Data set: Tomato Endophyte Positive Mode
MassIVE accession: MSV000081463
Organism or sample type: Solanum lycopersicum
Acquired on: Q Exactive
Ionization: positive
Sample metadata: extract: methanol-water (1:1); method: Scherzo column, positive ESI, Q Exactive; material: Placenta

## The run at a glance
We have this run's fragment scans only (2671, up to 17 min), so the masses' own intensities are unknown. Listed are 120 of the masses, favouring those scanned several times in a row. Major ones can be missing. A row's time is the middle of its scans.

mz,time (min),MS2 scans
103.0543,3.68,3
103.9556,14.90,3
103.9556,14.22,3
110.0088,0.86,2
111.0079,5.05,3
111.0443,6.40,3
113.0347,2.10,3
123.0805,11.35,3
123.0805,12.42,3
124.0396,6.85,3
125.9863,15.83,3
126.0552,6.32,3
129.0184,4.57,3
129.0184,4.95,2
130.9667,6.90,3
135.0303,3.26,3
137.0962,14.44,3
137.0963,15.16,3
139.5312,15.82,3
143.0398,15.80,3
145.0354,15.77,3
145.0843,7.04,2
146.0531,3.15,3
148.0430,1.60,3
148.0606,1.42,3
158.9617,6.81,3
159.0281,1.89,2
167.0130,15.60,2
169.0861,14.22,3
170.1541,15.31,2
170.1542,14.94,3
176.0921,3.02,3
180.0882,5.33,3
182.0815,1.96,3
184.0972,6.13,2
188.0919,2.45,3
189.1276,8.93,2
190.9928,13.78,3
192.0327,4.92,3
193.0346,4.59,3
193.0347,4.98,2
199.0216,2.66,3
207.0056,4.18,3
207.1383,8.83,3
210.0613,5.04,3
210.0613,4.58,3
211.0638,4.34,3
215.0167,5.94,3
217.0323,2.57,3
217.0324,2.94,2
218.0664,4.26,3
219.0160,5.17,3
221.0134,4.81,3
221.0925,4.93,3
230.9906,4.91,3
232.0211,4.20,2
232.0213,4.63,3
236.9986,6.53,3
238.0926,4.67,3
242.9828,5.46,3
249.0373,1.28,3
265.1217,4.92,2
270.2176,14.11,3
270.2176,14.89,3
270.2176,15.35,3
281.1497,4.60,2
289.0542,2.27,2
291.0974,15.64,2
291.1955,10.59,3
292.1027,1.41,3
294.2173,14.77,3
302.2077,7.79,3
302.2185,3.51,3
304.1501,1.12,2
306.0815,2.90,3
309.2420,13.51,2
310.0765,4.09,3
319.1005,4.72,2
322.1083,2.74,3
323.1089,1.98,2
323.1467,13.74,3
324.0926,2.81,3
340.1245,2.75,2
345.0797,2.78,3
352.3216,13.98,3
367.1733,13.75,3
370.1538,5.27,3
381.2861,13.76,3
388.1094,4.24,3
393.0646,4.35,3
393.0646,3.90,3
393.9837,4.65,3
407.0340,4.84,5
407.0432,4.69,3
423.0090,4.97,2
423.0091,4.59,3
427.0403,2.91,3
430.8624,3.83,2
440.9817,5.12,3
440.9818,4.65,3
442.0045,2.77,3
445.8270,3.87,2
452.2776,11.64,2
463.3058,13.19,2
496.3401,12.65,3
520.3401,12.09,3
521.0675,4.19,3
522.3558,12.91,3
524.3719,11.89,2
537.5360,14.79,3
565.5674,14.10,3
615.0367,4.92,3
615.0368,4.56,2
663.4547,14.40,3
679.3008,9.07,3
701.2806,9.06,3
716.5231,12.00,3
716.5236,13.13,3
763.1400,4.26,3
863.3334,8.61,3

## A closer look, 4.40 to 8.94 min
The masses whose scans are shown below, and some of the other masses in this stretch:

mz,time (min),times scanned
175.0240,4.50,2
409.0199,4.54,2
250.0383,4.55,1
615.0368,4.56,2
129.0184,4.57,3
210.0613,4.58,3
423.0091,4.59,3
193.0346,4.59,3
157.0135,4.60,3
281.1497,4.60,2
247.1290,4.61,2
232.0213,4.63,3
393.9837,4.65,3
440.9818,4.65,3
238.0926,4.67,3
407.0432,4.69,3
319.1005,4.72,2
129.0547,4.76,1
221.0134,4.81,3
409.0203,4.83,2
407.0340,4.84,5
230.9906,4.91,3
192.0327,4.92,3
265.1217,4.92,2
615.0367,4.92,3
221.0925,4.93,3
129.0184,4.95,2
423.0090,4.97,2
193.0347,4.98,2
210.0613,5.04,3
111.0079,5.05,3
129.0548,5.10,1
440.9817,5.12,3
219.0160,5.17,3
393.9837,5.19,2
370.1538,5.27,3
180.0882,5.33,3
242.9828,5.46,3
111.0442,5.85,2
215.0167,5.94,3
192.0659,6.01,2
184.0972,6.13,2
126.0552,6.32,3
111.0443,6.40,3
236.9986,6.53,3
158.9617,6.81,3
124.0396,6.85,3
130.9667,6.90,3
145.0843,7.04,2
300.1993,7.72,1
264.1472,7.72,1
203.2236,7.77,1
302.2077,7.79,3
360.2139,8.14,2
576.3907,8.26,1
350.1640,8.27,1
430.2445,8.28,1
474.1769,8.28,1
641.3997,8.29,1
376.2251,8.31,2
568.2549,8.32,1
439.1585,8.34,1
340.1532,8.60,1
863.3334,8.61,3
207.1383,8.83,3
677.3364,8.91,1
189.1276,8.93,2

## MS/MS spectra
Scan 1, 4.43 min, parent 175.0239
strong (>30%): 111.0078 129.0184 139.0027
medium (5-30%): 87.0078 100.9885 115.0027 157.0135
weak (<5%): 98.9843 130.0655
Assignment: Composition C6H7O6+; not identified further. Possibly formed in the source. (p = 1.00)

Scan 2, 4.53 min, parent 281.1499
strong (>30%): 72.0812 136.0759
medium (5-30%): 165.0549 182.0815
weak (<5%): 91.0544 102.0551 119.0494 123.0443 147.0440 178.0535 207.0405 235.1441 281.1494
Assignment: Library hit: Val-Tyr; C14H20N2O4; [M+H]+; CC(C)C(N)C(=O)NC(Cc1ccc(O)cc1)C(=O)O. Compound class: Organic acids and derivatives > Carboxylic acids and derivatives.

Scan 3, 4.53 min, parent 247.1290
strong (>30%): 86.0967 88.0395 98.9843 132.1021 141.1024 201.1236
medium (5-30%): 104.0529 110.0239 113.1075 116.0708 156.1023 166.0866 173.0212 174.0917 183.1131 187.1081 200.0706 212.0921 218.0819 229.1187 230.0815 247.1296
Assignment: Neutral losses: CH2O2 (formic acid (or H2O + CO)) to 201.1236. Diagnostic: 86.0967 leucine/isoleucine immonium. C10H18N2O5, [M+H]+: aspartylleucine or an isomer (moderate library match). CC(C)CC(NC(=O)C(N)CC(=O)O)C(=O)O. Compound class: Carboxylic acids and derivatives.

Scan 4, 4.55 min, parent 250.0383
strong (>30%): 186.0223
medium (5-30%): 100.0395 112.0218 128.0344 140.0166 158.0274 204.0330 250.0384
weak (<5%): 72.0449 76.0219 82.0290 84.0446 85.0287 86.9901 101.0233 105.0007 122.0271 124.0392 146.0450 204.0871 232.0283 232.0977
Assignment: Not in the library, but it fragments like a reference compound (O=C(O)CCC(NC(CS)C(=O)O)C(=O)O) offset by -2.0157 = -H2. So [M+H]+ of C8H11NO6S. Probably two fewer hydrogens (one more ring or double bond); the site is not known. Treat the relationship as a lead only.

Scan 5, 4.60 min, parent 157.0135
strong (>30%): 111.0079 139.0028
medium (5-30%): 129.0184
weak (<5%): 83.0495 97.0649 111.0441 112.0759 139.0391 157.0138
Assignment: Composition C6H5O5+; not identified further. Possibly formed in the source. (p = 1.00)

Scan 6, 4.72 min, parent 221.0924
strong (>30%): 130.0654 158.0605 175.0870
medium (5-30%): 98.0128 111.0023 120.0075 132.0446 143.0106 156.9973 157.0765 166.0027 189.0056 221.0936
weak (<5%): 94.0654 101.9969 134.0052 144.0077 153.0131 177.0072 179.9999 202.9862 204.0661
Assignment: Assigned product ions: 204.0661 C11H10NO3+, 175.0870 C10H11N2O+, 158.0605 C10H8NO+, 157.0765 C10H9N2+, 132.0446 C8H6NO+, 130.0654 C9H8N+. Ion C11H13N2O3+, likely [M+H]+ of C11H12N2O3; structure open. (p = 0.93).
Chance of each structure for C11H12N2O3 [M+H]+:
- 56% Oxindolylalanine, NC(CC1C(=O)Nc2ccccc21)C(=O)O
- 4% O=C(O)C1CC2c3ccccc3NOC2N1
- 4% 2-(3-amino-2-oxo-3,4-dihydro-1H-quinolin-4-yl)acetic acid, NC1C(=O)Nc2ccccc2C1CC(=O)O
- 3% O=C(O)C1CC2(O)c3ccccc3NC2N1
- 33% not listed

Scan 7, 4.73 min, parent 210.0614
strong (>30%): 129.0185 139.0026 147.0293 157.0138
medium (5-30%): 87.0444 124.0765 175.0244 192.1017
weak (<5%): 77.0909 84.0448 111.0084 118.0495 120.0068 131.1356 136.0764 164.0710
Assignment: Putatively Citric acid (C6H8O7, [M+NH4]+): O=C(O)CC(O)(CC(=O)O)C(=O)O. Belongs to Organic acids and derivatives > Carboxylic acids and derivatives.

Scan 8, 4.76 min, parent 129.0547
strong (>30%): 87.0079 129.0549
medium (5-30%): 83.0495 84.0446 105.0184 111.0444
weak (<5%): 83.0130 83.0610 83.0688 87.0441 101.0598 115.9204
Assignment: Composition C6H9O3+; not identified further. (p = 1.00)

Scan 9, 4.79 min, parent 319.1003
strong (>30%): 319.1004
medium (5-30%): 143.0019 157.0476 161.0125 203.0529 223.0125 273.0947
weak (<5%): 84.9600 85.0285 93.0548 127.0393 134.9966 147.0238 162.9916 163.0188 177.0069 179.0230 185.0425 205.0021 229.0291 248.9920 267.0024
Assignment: Ion C11H20NaO9+, likely [M+Na]+ of C11H20O9; structure open. (p = 0.99)

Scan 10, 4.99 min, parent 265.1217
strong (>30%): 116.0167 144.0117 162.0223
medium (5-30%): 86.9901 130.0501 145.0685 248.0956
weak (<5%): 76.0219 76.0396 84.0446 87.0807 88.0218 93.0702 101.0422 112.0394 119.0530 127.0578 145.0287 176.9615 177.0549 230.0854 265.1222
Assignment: Composition C10H21N2O4S+; not identified further. (p = 0.96). Class: Carboxylic acids and derivatives.
Chance of each structure for C10H20N2O4S [M+H]+:
- 17% 3-methylbutanol-cysteinylglycinezwitterion, CC(C)(CCO)SCC(N)C(=O)NCC(=O)O
- 83% not listed

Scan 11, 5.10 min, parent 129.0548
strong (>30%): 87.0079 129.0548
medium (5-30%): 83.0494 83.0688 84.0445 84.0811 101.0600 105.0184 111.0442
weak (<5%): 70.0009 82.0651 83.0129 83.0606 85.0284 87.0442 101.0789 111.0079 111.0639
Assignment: Fragment formulas: 111.0442 C6H7O2+, 87.0079 C3H3O3+, 83.0494 C5H7O+. Composition C6H9O3+; not identified further. (p = 1.00).
Chance of each structure for C6H8O3 [M+H]+:
- 9% 6-methyloxane-2,4-dione, CC1CC(=O)CC(=O)O1
- 5% 2-ethyl-3-hydroxy-2H-furan-5-one, CCC1OC(=O)C=C1O
- 86% not listed

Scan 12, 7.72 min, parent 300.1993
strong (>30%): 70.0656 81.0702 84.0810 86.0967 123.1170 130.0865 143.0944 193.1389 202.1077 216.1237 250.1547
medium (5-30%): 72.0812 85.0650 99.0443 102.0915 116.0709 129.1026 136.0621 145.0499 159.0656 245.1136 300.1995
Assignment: Fragments with one fitting formula: 130.0865 C6H12NO2+, 123.1170 C9H15+, 86.0967 C5H12N+, 84.0810 C5H10N+, 70.0656 C4H8N+.

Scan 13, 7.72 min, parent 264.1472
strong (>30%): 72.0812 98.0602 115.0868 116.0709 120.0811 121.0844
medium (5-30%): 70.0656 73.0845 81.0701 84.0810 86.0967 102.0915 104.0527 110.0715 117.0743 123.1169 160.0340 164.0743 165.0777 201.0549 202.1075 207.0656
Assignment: Fragments with one fitting formula: 120.0811 C8H10N+, 116.0709 C5H10NO2+, 115.0868 C5H11N2O+, 98.0602 C5H8NO+, 72.0812 C4H10N+. Candidate ion formulas, none certain: C12H18N5O2+ 0.46.

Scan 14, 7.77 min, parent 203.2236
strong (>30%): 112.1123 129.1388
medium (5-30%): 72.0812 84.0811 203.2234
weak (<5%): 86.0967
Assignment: Peaks explained: 129.1388 C7H17N2+, 84.0811 C5H10N+, 72.0812 C4H10N+. [M+H]+ of C10H26N4: Spermine, NCCCNCCCCNCCCN. Much of the strong signal is not assigned to this ion.

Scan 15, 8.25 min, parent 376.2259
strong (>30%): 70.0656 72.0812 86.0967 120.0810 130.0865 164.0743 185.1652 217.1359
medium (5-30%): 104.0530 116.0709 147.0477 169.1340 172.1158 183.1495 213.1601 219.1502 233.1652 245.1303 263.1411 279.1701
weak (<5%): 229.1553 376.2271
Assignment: Fragments: 120.0810 C8H10N+, 86.0967 C5H12N+, 70.0656 C4H8N+. Ion formula probably C20H30N3O4+. (p = 0.73)

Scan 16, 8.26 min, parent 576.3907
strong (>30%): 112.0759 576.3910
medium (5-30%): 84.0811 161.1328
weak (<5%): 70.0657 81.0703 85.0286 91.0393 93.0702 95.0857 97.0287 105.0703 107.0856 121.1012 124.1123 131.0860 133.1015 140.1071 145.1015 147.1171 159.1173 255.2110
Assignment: Fragments: 112.0759 C6H10NO+, 84.0811 C5H10N+. Ion formula probably C33H54NO7+. (p = 0.76)

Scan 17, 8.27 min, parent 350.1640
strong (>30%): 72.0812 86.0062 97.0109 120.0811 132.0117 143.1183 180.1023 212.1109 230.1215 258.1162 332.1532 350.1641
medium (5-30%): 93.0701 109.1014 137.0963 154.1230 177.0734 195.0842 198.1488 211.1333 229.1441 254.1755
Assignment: Losses from the precursor: H2O to 332.1532. Ion C15H28NO6S+, likely [M+H]+ of C15H27NO6S; structure open. (p = 0.86). Class: Carboxylic acids and derivatives.
Chance of each structure for C15H27NO6S [M+H]+:
- 21% O=C(CCCCCCCC1NC(C(=O)O)CS1)OCC(O)CO (in silico)
- 79% not listed

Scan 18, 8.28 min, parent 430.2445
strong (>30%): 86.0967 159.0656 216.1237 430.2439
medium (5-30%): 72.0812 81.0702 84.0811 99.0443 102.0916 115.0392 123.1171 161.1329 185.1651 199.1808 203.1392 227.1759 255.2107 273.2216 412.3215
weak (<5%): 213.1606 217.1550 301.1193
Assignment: Ion formula probably C21H36NO8+. (p = 0.58).
Chance of each structure for C21H35NO8 [M+H]+:
- 14% CC1(C)CC(OC(=O)CCCC(=O)O)CC(C)(C)N1CCOC(=O)CCCC(=O)O (in silico)
- 86% not listed

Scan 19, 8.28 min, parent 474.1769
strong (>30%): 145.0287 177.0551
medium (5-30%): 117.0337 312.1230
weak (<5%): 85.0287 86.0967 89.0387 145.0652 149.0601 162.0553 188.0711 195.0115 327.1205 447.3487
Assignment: Losses from the precursor: C6H10O5 to 312.1230. Ion C24H28NO9+, likely [M+H]+ of C24H27NO9; structure open. (p = 0.81)

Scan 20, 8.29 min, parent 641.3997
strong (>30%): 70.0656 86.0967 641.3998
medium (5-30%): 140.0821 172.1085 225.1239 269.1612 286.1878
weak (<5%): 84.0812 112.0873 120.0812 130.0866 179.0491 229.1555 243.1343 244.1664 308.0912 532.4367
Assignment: Ion formula probably C29H53N8O8+. (p = 0.66)

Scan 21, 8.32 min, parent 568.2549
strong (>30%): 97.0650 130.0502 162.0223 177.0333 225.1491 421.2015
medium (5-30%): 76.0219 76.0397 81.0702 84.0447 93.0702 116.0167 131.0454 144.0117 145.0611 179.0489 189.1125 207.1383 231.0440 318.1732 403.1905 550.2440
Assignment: Losses from the precursor: H2O to 550.2440. Fragments with one fitting formula: 145.0611 C5H9N2O3+, 130.0502 C5H8NO3+, 97.0650 C6H9O+, 84.0447 C4H6NO+, 81.0702 C6H9+.

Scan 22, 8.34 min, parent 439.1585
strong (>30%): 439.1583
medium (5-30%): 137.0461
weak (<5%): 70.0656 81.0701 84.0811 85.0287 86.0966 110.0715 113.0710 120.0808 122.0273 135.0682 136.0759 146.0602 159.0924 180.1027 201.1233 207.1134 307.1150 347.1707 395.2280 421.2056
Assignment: Losses from the precursor: C5H8O4 to 307.1150. Fragments with one fitting formula: 136.0759 C8H10NO+, 120.0808 C8H10N+, 110.0715 C5H8N3+, 86.0966 C5H12N+, 70.0656 C4H8N+.

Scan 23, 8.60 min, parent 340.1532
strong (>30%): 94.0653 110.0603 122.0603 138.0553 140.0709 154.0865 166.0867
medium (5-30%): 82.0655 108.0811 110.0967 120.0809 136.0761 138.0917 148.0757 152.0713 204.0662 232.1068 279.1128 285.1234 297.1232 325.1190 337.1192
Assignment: Fragments with one fitting formula: 140.0709 C7H10NO2+, 138.0553 C7H8NO2+, 122.0603 C7H8NO+, 110.0603 C6H8NO+, 94.0653 C6H8N+.

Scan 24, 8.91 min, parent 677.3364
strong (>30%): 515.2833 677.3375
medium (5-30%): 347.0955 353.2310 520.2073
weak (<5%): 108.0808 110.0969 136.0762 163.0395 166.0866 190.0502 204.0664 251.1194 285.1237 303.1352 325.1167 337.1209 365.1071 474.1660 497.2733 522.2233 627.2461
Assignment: Losses from the precursor: C6H10O5 to 515.2833, C12H20O10 to 353.2310.

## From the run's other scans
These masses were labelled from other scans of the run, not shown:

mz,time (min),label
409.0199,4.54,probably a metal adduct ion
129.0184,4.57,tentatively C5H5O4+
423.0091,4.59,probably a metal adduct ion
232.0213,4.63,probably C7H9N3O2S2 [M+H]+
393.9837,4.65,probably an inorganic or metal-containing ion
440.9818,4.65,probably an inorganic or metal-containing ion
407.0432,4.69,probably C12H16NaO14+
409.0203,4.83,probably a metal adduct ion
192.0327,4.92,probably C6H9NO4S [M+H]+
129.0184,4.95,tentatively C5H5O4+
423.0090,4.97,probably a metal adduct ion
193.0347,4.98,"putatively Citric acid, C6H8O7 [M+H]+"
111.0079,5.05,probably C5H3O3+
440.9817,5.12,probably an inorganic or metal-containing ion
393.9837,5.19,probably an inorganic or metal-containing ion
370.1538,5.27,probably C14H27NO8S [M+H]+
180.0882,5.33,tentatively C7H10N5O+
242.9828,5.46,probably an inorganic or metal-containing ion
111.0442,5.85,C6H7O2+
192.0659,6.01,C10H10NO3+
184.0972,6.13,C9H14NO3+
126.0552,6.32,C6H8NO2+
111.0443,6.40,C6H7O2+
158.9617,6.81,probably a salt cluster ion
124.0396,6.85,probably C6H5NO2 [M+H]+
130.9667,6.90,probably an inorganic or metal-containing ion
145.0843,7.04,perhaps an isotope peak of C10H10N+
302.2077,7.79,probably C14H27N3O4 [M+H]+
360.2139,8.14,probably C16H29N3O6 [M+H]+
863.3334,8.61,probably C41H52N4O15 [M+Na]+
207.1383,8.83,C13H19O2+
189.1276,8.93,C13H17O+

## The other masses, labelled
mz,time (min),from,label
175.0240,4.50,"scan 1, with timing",probably [M+H-H2O]+ of the molecule that gives 210.0613 (putatively Citric acid)
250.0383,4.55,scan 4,probably C8H11NO6S [M+H]+
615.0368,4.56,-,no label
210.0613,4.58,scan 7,"putatively Citric acid, C6H8O7 [M+NH4]+"
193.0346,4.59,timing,probably [M+H]+ of the molecule that gives 210.0613 (putatively Citric acid)
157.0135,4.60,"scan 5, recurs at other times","C6H5O5+ (perhaps background, or a peak's tail)"
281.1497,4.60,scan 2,"putatively Val-Tyr, C14H20N2O4 [M+H]+"
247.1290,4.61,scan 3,"tentatively aspartylleucine or an isomer, C10H18N2O5 [M+H]+"
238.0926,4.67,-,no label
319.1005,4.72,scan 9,probably C11H20O9 [M+Na]+
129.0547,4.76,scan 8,C6H9O3+
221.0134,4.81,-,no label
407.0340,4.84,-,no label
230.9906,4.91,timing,probably [M+K]+ of the molecule that gives 193.0347 (putatively Citric acid)
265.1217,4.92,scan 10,C10H21N2O4S+
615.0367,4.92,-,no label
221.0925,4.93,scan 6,probably C11H12N2O3 [M+H]+
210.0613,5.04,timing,probably [M+NH4]+ of the molecule that gives 193.0347 (putatively Citric acid)
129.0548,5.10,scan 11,C6H9O3+
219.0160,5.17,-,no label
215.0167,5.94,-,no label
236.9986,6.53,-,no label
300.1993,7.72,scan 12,no label
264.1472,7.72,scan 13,no label
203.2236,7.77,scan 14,"likely Spermine, C10H26N4 [M+H]+ (the spectrum may be mixed)"
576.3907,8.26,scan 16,tentatively C33H54NO7+
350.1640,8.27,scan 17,probably C15H27NO6S [M+H]+
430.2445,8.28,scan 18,tentatively C21H36NO8+
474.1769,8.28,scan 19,probably C24H27NO9 [M+H]+
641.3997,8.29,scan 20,tentatively C29H53N8O8+
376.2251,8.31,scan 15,tentatively C20H30N3O4+
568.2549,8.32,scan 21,no label
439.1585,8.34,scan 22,no label
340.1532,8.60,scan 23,no label
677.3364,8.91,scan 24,no label

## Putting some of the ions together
- At 4.58 min, 3 masses probably come from one molecule, putatively Citric acid (C6H8O7): 210.0613 [M+NH4]+, 193.0346 [M+H]+ and 175.0240 [M+H-H2O]+.
- At 4.98 min, 3 masses probably come from one molecule, putatively Citric acid (C6H8O7): 193.0347 [M+H]+, 210.0613 [M+NH4]+ and 230.9906 [M+K]+.